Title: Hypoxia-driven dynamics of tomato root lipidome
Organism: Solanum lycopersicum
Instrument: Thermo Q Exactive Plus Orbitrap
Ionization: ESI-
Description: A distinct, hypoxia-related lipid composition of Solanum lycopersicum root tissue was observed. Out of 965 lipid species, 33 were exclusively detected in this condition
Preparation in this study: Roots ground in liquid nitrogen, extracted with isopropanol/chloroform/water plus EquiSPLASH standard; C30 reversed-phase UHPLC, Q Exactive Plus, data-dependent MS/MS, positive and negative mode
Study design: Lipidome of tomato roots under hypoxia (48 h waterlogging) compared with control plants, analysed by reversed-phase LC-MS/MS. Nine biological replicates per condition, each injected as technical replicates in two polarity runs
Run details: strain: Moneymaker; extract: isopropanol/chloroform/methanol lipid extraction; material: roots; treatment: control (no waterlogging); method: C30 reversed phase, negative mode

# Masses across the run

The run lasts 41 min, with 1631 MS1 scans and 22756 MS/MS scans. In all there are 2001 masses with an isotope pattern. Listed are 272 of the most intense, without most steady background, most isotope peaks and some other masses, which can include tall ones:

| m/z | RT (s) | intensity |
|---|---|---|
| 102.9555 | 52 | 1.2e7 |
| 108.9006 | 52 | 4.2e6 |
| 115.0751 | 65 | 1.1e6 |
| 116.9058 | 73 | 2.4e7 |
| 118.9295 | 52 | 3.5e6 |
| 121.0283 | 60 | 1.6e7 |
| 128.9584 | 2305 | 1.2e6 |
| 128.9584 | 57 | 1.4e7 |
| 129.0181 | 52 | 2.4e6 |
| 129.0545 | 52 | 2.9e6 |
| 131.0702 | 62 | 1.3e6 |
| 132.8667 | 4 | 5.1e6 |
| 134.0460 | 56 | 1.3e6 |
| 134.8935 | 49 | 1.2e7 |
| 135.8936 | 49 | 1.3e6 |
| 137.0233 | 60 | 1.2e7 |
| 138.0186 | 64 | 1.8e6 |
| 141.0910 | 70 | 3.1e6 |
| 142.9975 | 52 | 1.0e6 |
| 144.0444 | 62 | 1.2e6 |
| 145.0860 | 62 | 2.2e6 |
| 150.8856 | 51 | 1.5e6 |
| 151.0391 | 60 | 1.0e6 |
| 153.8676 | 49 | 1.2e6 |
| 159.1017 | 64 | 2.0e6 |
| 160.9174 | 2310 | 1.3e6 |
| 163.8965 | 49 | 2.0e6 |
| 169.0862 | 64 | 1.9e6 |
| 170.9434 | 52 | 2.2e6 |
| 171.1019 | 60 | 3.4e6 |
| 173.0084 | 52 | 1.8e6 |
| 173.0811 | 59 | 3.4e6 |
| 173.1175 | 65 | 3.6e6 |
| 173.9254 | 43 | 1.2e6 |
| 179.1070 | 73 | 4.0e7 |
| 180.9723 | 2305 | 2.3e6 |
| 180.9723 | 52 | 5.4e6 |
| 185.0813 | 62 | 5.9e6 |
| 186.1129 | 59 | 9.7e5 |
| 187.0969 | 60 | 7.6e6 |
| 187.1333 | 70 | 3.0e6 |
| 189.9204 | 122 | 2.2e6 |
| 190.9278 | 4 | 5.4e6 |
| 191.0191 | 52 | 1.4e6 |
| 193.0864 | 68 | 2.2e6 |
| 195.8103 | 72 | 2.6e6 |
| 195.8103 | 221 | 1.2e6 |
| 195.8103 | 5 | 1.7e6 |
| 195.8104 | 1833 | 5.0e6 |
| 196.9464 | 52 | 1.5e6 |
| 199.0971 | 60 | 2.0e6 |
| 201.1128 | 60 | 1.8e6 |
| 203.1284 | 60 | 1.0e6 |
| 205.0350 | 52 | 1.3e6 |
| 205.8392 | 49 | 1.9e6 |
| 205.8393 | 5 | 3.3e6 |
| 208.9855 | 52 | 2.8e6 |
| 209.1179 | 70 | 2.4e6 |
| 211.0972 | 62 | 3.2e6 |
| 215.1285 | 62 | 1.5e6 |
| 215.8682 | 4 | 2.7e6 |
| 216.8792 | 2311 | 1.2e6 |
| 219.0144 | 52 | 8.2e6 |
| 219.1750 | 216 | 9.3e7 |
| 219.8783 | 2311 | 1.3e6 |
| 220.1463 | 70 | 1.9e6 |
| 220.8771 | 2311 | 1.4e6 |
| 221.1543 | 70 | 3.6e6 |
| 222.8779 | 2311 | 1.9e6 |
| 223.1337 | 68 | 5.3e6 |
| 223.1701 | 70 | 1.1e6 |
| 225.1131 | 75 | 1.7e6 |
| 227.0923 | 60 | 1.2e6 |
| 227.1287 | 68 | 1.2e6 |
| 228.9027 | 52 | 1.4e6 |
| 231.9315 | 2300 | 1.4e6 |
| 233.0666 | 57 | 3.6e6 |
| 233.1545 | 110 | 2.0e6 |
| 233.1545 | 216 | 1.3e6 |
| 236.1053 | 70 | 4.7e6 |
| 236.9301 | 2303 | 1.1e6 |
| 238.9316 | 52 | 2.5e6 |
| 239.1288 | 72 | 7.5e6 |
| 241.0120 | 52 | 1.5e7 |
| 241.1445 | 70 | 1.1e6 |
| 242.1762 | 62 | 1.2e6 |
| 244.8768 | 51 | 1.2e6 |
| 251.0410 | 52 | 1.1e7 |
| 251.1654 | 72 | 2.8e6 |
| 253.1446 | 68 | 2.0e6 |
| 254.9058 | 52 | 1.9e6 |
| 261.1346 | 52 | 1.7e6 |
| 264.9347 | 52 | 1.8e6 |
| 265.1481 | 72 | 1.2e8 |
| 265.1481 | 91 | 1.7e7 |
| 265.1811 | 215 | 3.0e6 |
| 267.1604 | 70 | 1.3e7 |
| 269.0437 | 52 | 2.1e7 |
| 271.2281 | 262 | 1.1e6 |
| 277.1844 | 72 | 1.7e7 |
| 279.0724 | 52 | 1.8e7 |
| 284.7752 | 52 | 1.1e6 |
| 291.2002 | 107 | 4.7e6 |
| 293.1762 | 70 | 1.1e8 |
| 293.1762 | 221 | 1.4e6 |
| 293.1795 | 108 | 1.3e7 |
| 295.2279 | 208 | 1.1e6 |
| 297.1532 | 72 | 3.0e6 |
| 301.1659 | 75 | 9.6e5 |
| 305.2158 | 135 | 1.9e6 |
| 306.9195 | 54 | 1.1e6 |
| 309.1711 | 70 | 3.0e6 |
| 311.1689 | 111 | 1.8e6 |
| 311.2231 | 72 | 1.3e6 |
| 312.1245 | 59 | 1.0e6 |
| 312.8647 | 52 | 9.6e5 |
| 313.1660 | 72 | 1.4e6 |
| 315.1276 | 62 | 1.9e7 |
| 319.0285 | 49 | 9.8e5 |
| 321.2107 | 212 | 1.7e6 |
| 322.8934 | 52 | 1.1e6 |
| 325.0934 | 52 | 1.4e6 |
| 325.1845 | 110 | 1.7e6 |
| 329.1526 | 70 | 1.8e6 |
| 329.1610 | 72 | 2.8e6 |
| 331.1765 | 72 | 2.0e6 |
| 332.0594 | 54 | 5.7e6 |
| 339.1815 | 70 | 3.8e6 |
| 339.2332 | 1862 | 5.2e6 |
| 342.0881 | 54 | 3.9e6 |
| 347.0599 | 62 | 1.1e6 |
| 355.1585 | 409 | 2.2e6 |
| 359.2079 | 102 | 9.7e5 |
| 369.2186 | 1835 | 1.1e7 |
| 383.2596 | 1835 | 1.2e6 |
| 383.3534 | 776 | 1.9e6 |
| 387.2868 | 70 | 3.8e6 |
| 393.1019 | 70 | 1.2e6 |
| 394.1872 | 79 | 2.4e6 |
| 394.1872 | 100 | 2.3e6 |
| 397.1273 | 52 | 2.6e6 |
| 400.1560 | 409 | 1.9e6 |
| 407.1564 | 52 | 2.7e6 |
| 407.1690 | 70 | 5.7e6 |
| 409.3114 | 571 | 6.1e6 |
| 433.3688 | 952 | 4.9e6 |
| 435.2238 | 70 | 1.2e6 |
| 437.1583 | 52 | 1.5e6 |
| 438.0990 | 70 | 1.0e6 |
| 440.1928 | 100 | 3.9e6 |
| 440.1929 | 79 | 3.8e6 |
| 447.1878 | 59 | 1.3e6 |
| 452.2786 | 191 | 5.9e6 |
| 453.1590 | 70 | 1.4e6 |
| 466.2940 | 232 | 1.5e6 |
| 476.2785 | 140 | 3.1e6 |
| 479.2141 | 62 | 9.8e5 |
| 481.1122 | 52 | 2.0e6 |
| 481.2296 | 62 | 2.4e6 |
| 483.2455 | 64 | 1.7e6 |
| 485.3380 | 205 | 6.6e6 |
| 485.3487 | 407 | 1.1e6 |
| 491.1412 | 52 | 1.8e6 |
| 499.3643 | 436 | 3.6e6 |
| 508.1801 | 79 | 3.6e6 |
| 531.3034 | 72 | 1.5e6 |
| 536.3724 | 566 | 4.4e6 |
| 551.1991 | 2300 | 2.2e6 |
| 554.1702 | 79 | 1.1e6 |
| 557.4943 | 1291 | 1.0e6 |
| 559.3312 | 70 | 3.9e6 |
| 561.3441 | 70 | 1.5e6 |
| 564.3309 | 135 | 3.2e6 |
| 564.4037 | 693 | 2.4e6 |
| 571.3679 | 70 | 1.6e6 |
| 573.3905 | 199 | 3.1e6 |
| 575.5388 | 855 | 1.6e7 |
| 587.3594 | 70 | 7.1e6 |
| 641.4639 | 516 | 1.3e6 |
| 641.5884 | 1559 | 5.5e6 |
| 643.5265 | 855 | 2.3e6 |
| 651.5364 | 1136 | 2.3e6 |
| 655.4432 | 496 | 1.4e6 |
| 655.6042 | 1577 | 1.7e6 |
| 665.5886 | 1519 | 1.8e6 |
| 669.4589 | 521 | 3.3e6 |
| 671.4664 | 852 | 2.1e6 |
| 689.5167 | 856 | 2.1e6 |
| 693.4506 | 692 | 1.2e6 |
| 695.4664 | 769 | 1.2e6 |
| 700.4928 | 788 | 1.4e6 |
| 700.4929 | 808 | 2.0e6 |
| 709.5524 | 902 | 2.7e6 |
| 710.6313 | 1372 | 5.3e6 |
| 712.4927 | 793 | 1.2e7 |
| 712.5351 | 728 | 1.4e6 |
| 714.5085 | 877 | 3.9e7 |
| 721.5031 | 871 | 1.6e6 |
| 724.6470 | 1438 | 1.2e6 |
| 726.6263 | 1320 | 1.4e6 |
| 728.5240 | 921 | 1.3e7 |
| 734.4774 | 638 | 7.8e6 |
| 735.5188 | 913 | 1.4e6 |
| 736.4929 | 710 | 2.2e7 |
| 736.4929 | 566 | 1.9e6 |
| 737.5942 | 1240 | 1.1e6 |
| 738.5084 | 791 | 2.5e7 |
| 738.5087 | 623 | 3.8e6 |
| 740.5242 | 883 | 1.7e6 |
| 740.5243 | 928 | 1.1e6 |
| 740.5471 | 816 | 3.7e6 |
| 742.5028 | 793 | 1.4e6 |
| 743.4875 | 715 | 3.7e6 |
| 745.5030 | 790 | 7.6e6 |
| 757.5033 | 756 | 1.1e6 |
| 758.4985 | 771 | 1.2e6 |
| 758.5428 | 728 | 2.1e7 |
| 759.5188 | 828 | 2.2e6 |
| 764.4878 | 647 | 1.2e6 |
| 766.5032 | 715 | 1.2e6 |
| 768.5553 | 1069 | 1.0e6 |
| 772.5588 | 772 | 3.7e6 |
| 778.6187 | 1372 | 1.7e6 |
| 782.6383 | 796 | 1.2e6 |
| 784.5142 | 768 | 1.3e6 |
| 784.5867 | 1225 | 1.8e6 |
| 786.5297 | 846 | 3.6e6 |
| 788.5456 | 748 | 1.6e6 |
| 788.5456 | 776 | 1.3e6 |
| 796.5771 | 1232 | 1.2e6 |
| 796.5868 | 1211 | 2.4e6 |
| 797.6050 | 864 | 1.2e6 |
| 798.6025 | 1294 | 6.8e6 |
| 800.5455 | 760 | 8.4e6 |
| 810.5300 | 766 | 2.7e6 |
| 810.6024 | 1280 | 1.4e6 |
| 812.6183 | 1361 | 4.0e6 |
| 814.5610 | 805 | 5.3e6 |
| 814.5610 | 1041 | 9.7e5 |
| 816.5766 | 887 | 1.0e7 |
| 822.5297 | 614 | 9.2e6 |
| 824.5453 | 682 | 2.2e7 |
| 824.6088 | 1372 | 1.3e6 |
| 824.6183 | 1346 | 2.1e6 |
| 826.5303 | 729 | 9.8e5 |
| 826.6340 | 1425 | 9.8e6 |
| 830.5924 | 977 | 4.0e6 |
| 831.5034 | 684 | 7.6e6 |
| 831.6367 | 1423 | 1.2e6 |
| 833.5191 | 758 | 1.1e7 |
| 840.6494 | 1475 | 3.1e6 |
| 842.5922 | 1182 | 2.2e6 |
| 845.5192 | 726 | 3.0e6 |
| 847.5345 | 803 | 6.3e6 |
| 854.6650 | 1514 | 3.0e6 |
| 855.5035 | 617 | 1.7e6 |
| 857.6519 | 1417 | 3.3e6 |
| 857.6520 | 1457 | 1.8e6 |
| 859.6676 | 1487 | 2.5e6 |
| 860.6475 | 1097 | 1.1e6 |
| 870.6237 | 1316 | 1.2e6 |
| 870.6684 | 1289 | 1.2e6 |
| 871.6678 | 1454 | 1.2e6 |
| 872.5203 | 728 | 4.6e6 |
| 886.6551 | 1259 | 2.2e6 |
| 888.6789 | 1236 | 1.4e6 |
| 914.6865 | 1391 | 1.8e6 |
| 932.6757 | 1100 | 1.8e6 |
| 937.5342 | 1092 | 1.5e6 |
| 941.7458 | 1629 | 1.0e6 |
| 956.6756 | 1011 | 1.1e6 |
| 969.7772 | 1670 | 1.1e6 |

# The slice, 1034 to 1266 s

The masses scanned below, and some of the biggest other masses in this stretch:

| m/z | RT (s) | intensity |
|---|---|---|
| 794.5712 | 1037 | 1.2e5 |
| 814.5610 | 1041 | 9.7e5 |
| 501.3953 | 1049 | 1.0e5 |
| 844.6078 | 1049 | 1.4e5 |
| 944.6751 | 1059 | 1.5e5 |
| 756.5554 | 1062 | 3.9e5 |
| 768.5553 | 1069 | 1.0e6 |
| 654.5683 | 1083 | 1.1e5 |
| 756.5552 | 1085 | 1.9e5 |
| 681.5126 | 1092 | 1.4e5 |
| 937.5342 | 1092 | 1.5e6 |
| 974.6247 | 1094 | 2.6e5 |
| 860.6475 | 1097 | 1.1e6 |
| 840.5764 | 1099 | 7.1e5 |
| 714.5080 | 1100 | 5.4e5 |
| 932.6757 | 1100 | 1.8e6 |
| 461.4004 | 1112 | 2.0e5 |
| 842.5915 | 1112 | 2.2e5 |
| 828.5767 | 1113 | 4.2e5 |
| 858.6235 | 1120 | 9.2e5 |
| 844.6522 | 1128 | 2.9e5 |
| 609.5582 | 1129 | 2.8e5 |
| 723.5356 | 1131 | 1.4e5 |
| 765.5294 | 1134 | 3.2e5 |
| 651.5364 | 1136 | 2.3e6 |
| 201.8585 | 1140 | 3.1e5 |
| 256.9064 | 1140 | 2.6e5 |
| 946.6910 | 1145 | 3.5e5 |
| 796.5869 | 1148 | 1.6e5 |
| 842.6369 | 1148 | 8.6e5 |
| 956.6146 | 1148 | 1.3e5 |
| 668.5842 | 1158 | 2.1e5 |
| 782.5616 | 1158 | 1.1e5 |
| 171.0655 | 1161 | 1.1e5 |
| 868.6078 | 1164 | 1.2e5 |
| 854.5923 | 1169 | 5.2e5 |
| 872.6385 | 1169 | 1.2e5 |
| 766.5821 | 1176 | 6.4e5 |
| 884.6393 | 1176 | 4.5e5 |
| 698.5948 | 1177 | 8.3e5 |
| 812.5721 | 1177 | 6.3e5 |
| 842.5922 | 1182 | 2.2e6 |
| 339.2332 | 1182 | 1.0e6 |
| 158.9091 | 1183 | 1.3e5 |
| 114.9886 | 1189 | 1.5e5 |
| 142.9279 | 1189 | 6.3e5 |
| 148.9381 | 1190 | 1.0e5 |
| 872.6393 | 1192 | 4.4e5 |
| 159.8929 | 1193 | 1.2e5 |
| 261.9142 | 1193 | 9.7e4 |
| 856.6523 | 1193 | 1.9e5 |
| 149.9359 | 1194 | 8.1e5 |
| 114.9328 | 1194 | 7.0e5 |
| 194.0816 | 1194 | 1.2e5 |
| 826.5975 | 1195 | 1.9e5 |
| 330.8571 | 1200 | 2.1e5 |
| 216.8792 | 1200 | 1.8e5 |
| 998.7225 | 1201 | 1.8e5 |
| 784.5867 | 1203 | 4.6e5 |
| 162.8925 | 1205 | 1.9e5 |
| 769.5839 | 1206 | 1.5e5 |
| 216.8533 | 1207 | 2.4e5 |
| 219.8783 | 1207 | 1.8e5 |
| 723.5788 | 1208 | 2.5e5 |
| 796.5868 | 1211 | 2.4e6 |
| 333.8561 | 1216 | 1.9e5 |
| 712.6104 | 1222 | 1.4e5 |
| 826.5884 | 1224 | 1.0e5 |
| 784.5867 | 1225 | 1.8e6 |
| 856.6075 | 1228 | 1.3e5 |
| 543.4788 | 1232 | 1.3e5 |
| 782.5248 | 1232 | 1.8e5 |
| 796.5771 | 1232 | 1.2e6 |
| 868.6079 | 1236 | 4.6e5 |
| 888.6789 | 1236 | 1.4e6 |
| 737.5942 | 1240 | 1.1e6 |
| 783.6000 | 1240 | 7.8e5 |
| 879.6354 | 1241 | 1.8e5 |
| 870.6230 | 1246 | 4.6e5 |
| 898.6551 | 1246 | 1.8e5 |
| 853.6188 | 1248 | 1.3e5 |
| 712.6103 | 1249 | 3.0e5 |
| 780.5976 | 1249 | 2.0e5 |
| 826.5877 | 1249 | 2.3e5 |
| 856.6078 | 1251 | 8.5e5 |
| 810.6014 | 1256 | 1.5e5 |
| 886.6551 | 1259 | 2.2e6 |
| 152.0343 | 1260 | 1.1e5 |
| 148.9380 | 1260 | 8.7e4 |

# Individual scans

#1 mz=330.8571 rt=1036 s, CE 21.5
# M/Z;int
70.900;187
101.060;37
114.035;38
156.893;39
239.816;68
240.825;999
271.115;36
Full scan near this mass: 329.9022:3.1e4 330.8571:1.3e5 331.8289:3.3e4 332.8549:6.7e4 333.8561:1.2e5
Reads as inorganic or metal-containing ion. Confidence 0.80.

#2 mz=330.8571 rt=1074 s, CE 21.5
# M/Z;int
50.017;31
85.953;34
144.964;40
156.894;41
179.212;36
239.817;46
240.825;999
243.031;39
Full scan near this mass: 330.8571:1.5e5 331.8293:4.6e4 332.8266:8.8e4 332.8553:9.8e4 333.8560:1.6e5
Reads as inorganic or metal-containing ion. This scan alone may not settle the call. Confidence 0.78.

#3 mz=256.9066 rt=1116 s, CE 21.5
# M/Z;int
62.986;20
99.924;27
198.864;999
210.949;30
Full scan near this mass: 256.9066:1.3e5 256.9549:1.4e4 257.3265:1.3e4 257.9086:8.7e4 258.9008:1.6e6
Reads as inorganic or metal-containing ion. This scan alone may not settle the call. Confidence 0.78.

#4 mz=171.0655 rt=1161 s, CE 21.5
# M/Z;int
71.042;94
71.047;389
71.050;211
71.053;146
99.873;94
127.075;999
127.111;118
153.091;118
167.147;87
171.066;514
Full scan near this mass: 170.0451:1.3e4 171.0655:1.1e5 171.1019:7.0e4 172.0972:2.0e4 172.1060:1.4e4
Losses from the precursor: CO2 to 127.075. No formula scored well. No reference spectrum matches.

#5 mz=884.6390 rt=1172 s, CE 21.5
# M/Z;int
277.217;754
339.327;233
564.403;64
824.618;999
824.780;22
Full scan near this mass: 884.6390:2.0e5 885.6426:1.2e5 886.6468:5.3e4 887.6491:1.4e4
Assigned ions: 824.618 C47H87NO8P-, 277.217 C18H29O2-. The fragments point to phosphatidylcholine: PC 18:3_22:0, C48H90NO8P, [M+HCOO]-.

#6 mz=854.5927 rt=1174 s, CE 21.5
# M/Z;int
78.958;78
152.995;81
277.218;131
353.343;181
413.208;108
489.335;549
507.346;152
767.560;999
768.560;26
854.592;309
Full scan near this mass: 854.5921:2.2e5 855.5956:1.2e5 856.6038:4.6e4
Assigned ions: 767.560 C44H80O8P-, 507.346 C26H52O7P-, 489.335 C26H50O6P-, 353.343 C23H45O2-. Ion C47H85NO10P-, likely [M-H]- of C47H86NO10P; structure open. Confidence 0.99.

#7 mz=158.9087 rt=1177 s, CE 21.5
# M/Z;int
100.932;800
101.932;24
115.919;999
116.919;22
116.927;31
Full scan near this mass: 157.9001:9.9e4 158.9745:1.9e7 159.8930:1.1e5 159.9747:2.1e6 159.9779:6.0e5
Reads as inorganic or metal-containing ion. Confidence 0.80. The spectrum may be mixed.

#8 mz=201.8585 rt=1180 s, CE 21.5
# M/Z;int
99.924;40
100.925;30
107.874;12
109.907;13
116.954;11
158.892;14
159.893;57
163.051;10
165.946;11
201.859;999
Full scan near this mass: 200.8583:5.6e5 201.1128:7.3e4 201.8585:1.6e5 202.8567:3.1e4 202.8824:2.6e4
Reads as inorganic or metal-containing ion. Confidence 0.80.

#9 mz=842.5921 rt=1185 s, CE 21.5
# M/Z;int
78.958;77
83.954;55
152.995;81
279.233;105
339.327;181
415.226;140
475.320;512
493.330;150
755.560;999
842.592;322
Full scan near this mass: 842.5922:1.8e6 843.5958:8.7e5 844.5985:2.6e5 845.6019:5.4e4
Assigned product ions: 755.560 C43H80O8P-, 475.320 C25H48O6P-. Ion C46H85NO10P-, likely [M-H]- of C46H86NO10P; structure open. Confidence 1.00.

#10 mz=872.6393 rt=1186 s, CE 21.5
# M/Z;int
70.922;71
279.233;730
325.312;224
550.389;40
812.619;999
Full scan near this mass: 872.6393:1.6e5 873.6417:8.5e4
Fragments are those of a phosphatidylcholine. Mass fits PC 18:2_21:0, C47H90NO8P, as [M+HCOO]-. Chain lengths come from the fragments; sn-positions and double-bond positions are open.

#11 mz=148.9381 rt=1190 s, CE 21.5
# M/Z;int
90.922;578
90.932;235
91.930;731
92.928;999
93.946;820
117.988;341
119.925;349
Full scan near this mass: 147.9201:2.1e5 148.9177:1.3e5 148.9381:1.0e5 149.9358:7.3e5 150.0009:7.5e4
Reads as inorganic or metal-containing ion. Confidence 0.80. The spectrum may be mixed.

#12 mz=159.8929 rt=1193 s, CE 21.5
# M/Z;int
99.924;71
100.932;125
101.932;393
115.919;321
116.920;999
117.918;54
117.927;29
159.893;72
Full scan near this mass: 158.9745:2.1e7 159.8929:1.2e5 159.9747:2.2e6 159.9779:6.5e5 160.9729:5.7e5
Reads as inorganic or metal-containing ion. Confidence 0.80. The spectrum may be mixed.

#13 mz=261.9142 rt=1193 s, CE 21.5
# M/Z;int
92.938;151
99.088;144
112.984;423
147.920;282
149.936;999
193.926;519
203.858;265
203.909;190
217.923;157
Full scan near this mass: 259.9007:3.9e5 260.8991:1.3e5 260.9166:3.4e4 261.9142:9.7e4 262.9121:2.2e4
Reads as inorganic or metal-containing ion. Confidence 0.80.

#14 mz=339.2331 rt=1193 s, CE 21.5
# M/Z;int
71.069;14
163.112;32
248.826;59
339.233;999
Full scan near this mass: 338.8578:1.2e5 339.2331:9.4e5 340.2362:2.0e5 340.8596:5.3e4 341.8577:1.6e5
Tentative composition C23H31O2-.

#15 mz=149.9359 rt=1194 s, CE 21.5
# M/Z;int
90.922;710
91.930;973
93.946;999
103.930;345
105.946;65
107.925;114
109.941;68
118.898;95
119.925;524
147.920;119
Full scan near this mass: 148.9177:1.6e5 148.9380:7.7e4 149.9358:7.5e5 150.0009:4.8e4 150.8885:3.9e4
Reads as inorganic or metal-containing ion. Confidence 0.80.

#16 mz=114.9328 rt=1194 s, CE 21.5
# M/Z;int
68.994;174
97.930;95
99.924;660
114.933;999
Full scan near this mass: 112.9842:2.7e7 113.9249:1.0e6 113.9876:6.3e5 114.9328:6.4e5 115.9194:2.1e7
Reads as inorganic or metal-containing ion. This scan alone may not settle the call. Confidence 0.78.

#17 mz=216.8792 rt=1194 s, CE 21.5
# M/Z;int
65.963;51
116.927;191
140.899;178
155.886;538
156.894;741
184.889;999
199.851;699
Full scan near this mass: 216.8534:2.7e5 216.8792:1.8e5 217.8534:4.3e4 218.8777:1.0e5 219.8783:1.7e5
Reads as inorganic or metal-containing ion. Confidence 0.80. The spectrum may be mixed.

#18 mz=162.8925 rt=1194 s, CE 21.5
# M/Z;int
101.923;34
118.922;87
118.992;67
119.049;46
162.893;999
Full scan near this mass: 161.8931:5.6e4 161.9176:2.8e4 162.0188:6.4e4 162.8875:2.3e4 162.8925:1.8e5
Reads as inorganic or metal-containing ion. This scan alone may not settle the call. Confidence 0.78.

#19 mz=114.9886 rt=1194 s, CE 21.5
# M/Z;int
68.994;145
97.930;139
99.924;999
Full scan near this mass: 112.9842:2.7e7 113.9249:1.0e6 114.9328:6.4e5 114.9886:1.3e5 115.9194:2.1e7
Reads as inorganic or metal-containing ion. This scan alone may not settle the call. Confidence 0.78. The spectrum may be mixed.

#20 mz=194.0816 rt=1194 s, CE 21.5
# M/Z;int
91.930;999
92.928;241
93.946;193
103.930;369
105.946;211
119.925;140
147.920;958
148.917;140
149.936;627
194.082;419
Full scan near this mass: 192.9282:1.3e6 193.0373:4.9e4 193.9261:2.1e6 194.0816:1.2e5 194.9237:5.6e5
Reads as inorganic or metal-containing ion. Confidence 0.80. The spectrum may be mixed.

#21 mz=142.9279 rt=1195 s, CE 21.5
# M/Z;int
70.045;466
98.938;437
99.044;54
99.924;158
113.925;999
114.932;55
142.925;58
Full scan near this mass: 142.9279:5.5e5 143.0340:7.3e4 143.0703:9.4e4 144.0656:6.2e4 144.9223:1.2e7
Reads as inorganic or metal-containing ion. Confidence 0.80.

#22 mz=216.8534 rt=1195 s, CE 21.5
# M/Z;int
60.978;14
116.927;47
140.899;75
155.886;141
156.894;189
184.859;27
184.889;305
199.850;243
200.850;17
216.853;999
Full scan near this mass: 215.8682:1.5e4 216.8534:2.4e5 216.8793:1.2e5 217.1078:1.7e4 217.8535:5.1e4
Reads as inorganic or metal-containing ion. Confidence 0.80.

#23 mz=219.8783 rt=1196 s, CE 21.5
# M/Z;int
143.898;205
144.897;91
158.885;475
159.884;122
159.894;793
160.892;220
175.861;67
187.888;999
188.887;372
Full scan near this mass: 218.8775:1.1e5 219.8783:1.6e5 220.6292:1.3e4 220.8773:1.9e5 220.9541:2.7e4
Reads as inorganic or metal-containing ion. Confidence 0.80.

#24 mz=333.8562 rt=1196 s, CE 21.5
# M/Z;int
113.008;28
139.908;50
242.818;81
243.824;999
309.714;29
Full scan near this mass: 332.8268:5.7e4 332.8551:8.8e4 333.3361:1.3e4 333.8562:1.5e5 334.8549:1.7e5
Reads as inorganic or metal-containing ion. This scan alone may not settle the call. Confidence 0.78.

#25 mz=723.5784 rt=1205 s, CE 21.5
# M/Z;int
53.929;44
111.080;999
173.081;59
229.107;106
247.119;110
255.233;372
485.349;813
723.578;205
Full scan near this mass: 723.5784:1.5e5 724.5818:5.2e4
Composition C43H79O8-; not identified further. Confidence 0.99.

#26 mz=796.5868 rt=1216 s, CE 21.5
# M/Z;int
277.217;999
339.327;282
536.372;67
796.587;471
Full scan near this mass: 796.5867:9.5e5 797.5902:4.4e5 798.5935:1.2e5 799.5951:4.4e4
Fragment formulas: 536.372 C27H55NO7P-, 339.327 C22H43O2-, 277.217 C18H29O2-. [M-H]- of PE 18:3_22:0, C45H84NO8P (rule-based lipid annotation). Chain lengths come from the fragments; sn-positions and double-bond positions are open.

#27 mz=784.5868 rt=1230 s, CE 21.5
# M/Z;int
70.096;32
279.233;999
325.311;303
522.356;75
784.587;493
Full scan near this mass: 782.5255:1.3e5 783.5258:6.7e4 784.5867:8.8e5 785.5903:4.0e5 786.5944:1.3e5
Fragment formulas: 325.311 C21H41O2-, 279.233 C18H31O2-. Level 3: PE 18:2_21:0 | C44H84NO8P | [M-H]-. Double-bond positions are not determined.

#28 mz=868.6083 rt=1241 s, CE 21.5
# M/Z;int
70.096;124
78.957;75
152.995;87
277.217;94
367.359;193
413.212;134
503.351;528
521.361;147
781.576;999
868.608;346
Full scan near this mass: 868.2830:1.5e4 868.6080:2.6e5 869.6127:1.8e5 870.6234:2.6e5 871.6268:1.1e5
Fragment formulas: 781.576 C45H82O8P-, 521.361 C27H54O7P-, 503.351 C27H52O6P-, 413.212 C28H29O3-, 367.359 C24H47O2-, 277.217 C18H29O2-. Ion C48H87NO10P-, likely [M-H]- of C48H88NO10P; structure open. Confidence 0.99.

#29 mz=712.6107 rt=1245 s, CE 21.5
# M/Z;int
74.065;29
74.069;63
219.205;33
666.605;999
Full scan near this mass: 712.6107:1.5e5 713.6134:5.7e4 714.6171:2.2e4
Composition C42H82NO7-; not identified further. Confidence 0.97.

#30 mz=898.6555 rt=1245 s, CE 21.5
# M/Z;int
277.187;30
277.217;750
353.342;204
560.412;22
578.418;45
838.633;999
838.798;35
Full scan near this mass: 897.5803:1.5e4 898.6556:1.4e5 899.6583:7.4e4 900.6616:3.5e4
Fragments: 838.633 C48H89NO8P-, 578.418 C30H61NO7P-, 353.342 C23H45O2-, 277.217 C18H29O2-. PC 18:3_23:0, C49H92NO8P, [M+HCOO]-; phosphatidylcholine by its class-specific fragments.

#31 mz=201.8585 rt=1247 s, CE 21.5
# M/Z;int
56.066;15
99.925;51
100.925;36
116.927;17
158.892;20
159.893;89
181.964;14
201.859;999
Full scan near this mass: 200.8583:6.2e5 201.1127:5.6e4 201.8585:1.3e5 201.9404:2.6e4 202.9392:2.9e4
Reads as inorganic or metal-containing ion. Confidence 0.80.

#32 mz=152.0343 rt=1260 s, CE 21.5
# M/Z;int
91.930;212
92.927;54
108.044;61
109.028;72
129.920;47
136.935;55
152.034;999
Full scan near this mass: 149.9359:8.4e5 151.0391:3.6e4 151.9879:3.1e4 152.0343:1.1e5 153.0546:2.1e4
Reads as inorganic or metal-containing ion. This scan alone may not settle the call. Confidence 0.78.

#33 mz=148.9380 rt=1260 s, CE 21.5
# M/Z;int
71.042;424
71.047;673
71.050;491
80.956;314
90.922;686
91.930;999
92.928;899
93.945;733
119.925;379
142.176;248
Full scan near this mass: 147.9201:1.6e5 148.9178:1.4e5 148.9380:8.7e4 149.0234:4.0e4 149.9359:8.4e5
Reads as inorganic or metal-containing ion. Confidence 0.80. The spectrum may be mixed.

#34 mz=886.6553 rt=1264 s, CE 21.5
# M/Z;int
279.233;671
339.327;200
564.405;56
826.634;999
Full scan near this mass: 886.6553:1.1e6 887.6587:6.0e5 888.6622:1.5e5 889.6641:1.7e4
The fragments point to phosphatidylcholine: PC 18:2_22:0, C48H92NO8P, [M+HCOO]-. Chain lengths come from the fragments; sn-positions and double-bond positions are open.

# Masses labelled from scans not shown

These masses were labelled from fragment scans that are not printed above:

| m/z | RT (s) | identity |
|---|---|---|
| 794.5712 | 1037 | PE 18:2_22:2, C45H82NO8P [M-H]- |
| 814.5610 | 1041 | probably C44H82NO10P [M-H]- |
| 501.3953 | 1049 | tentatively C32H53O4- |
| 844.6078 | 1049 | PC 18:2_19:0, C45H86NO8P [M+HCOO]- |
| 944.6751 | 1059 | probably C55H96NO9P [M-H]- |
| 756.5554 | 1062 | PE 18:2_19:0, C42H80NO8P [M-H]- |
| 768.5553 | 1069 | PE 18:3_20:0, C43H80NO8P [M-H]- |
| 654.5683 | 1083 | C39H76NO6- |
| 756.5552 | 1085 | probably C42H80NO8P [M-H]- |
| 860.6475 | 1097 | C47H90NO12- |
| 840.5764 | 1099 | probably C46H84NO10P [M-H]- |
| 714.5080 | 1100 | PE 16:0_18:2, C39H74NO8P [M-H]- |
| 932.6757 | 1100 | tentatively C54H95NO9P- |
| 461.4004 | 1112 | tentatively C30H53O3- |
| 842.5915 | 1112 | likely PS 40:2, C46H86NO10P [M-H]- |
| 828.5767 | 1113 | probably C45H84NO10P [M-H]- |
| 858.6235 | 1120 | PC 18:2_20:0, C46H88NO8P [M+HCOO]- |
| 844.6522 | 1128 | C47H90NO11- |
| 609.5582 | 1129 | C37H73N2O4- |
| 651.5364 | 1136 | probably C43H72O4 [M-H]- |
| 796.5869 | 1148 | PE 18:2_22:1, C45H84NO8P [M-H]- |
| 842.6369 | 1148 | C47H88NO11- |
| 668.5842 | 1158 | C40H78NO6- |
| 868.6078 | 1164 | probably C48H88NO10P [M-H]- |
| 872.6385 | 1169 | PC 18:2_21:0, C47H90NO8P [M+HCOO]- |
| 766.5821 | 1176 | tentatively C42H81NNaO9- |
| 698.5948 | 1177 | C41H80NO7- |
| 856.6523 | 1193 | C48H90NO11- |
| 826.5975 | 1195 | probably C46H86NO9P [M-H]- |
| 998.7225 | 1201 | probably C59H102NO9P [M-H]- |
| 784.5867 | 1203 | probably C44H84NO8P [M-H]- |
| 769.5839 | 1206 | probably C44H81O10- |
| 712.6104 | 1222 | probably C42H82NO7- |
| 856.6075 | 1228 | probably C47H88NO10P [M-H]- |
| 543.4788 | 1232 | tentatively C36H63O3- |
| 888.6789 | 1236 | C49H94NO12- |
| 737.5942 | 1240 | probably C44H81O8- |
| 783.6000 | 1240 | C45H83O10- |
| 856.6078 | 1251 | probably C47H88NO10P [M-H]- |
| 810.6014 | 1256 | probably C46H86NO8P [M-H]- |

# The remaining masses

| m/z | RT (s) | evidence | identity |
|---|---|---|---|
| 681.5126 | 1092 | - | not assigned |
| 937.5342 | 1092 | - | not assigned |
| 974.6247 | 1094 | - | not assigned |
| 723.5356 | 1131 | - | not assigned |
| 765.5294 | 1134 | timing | probably [M+CF3COO]- of the molecule that gives 651.5364 (C43H72O4) |
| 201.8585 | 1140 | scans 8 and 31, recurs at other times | probably an inorganic or metal-containing ion (perhaps background, or a peak's tail) |
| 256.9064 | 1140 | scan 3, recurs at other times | probably an inorganic or metal-containing ion (perhaps background, or a peak's tail) |
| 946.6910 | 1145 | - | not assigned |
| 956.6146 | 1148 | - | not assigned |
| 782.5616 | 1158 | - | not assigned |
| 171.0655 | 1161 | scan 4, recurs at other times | not assigned (perhaps background, or a peak's tail) |
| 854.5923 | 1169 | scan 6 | probably C47H86NO10P [M-H]- |
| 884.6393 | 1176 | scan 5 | PC 18:3_22:0, C48H90NO8P [M+HCOO]- |
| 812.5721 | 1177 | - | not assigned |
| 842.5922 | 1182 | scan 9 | probably C46H86NO10P [M-H]- |
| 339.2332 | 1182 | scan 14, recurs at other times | tentatively C23H31O2- (perhaps background, or a peak's tail) |
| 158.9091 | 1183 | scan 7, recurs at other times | probably an inorganic or metal-containing ion (perhaps background, or a peak's tail) |
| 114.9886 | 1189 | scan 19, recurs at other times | probably an inorganic or metal-containing ion (perhaps background, or a peak's tail) |
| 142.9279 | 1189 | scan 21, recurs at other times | probably an inorganic or metal-containing ion (perhaps background, or a peak's tail) |
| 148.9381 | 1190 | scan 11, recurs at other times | probably an inorganic or metal-containing ion (perhaps background, or a peak's tail) |
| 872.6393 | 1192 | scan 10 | PC 18:2_21:0, C47H90NO8P [M+HCOO]- |
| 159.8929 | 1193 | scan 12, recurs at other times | probably an inorganic or metal-containing ion (perhaps background, or a peak's tail) |
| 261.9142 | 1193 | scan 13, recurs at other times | probably an inorganic or metal-containing ion (perhaps background, or a peak's tail) |
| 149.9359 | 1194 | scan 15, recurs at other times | probably an inorganic or metal-containing ion (perhaps background, or a peak's tail) |
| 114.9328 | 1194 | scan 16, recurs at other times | probably an inorganic or metal-containing ion (perhaps background, or a peak's tail) |
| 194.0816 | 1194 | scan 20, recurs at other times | probably an inorganic or metal-containing ion (perhaps background, or a peak's tail) |
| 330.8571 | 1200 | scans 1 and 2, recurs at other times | probably an inorganic or metal-containing ion (perhaps background, or a peak's tail) |
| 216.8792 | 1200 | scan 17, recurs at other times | probably an inorganic or metal-containing ion (perhaps background, or a peak's tail) |
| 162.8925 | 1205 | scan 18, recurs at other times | probably an inorganic or metal-containing ion (perhaps background, or a peak's tail) |
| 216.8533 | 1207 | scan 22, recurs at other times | probably an inorganic or metal-containing ion (perhaps background, or a peak's tail) |
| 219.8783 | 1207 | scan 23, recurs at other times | probably an inorganic or metal-containing ion (perhaps background, or a peak's tail) |
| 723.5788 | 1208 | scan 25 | C43H79O8- |
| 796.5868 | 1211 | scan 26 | PE 18:3_22:0, C45H84NO8P [M-H]- |
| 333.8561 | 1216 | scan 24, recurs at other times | probably an inorganic or metal-containing ion (perhaps background, or a peak's tail) |
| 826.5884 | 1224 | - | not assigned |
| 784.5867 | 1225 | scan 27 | PE 18:2_21:0, C44H84NO8P [M-H]- |
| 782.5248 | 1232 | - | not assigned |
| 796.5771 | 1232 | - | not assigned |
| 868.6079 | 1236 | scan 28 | probably C48H88NO10P [M-H]- |
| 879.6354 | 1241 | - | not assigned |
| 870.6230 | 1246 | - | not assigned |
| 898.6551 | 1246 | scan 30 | PC 18:3_23:0, C49H92NO8P [M+HCOO]- |
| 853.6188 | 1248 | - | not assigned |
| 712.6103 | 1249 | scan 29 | C42H82NO7- |
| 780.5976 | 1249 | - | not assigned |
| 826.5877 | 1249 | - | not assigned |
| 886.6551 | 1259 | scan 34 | PC 18:2_22:0, C48H92NO8P [M+HCOO]- |
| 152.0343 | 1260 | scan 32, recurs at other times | probably an inorganic or metal-containing ion (perhaps background, or a peak's tail) |
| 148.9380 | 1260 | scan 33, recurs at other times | probably an inorganic or metal-containing ion (perhaps background, or a peak's tail) |

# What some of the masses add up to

- At 1136 s, 2 masses probably come from one molecule, C43H72O4: 651.5364 [M-H]- and 765.5294 [M+CF3COO]-.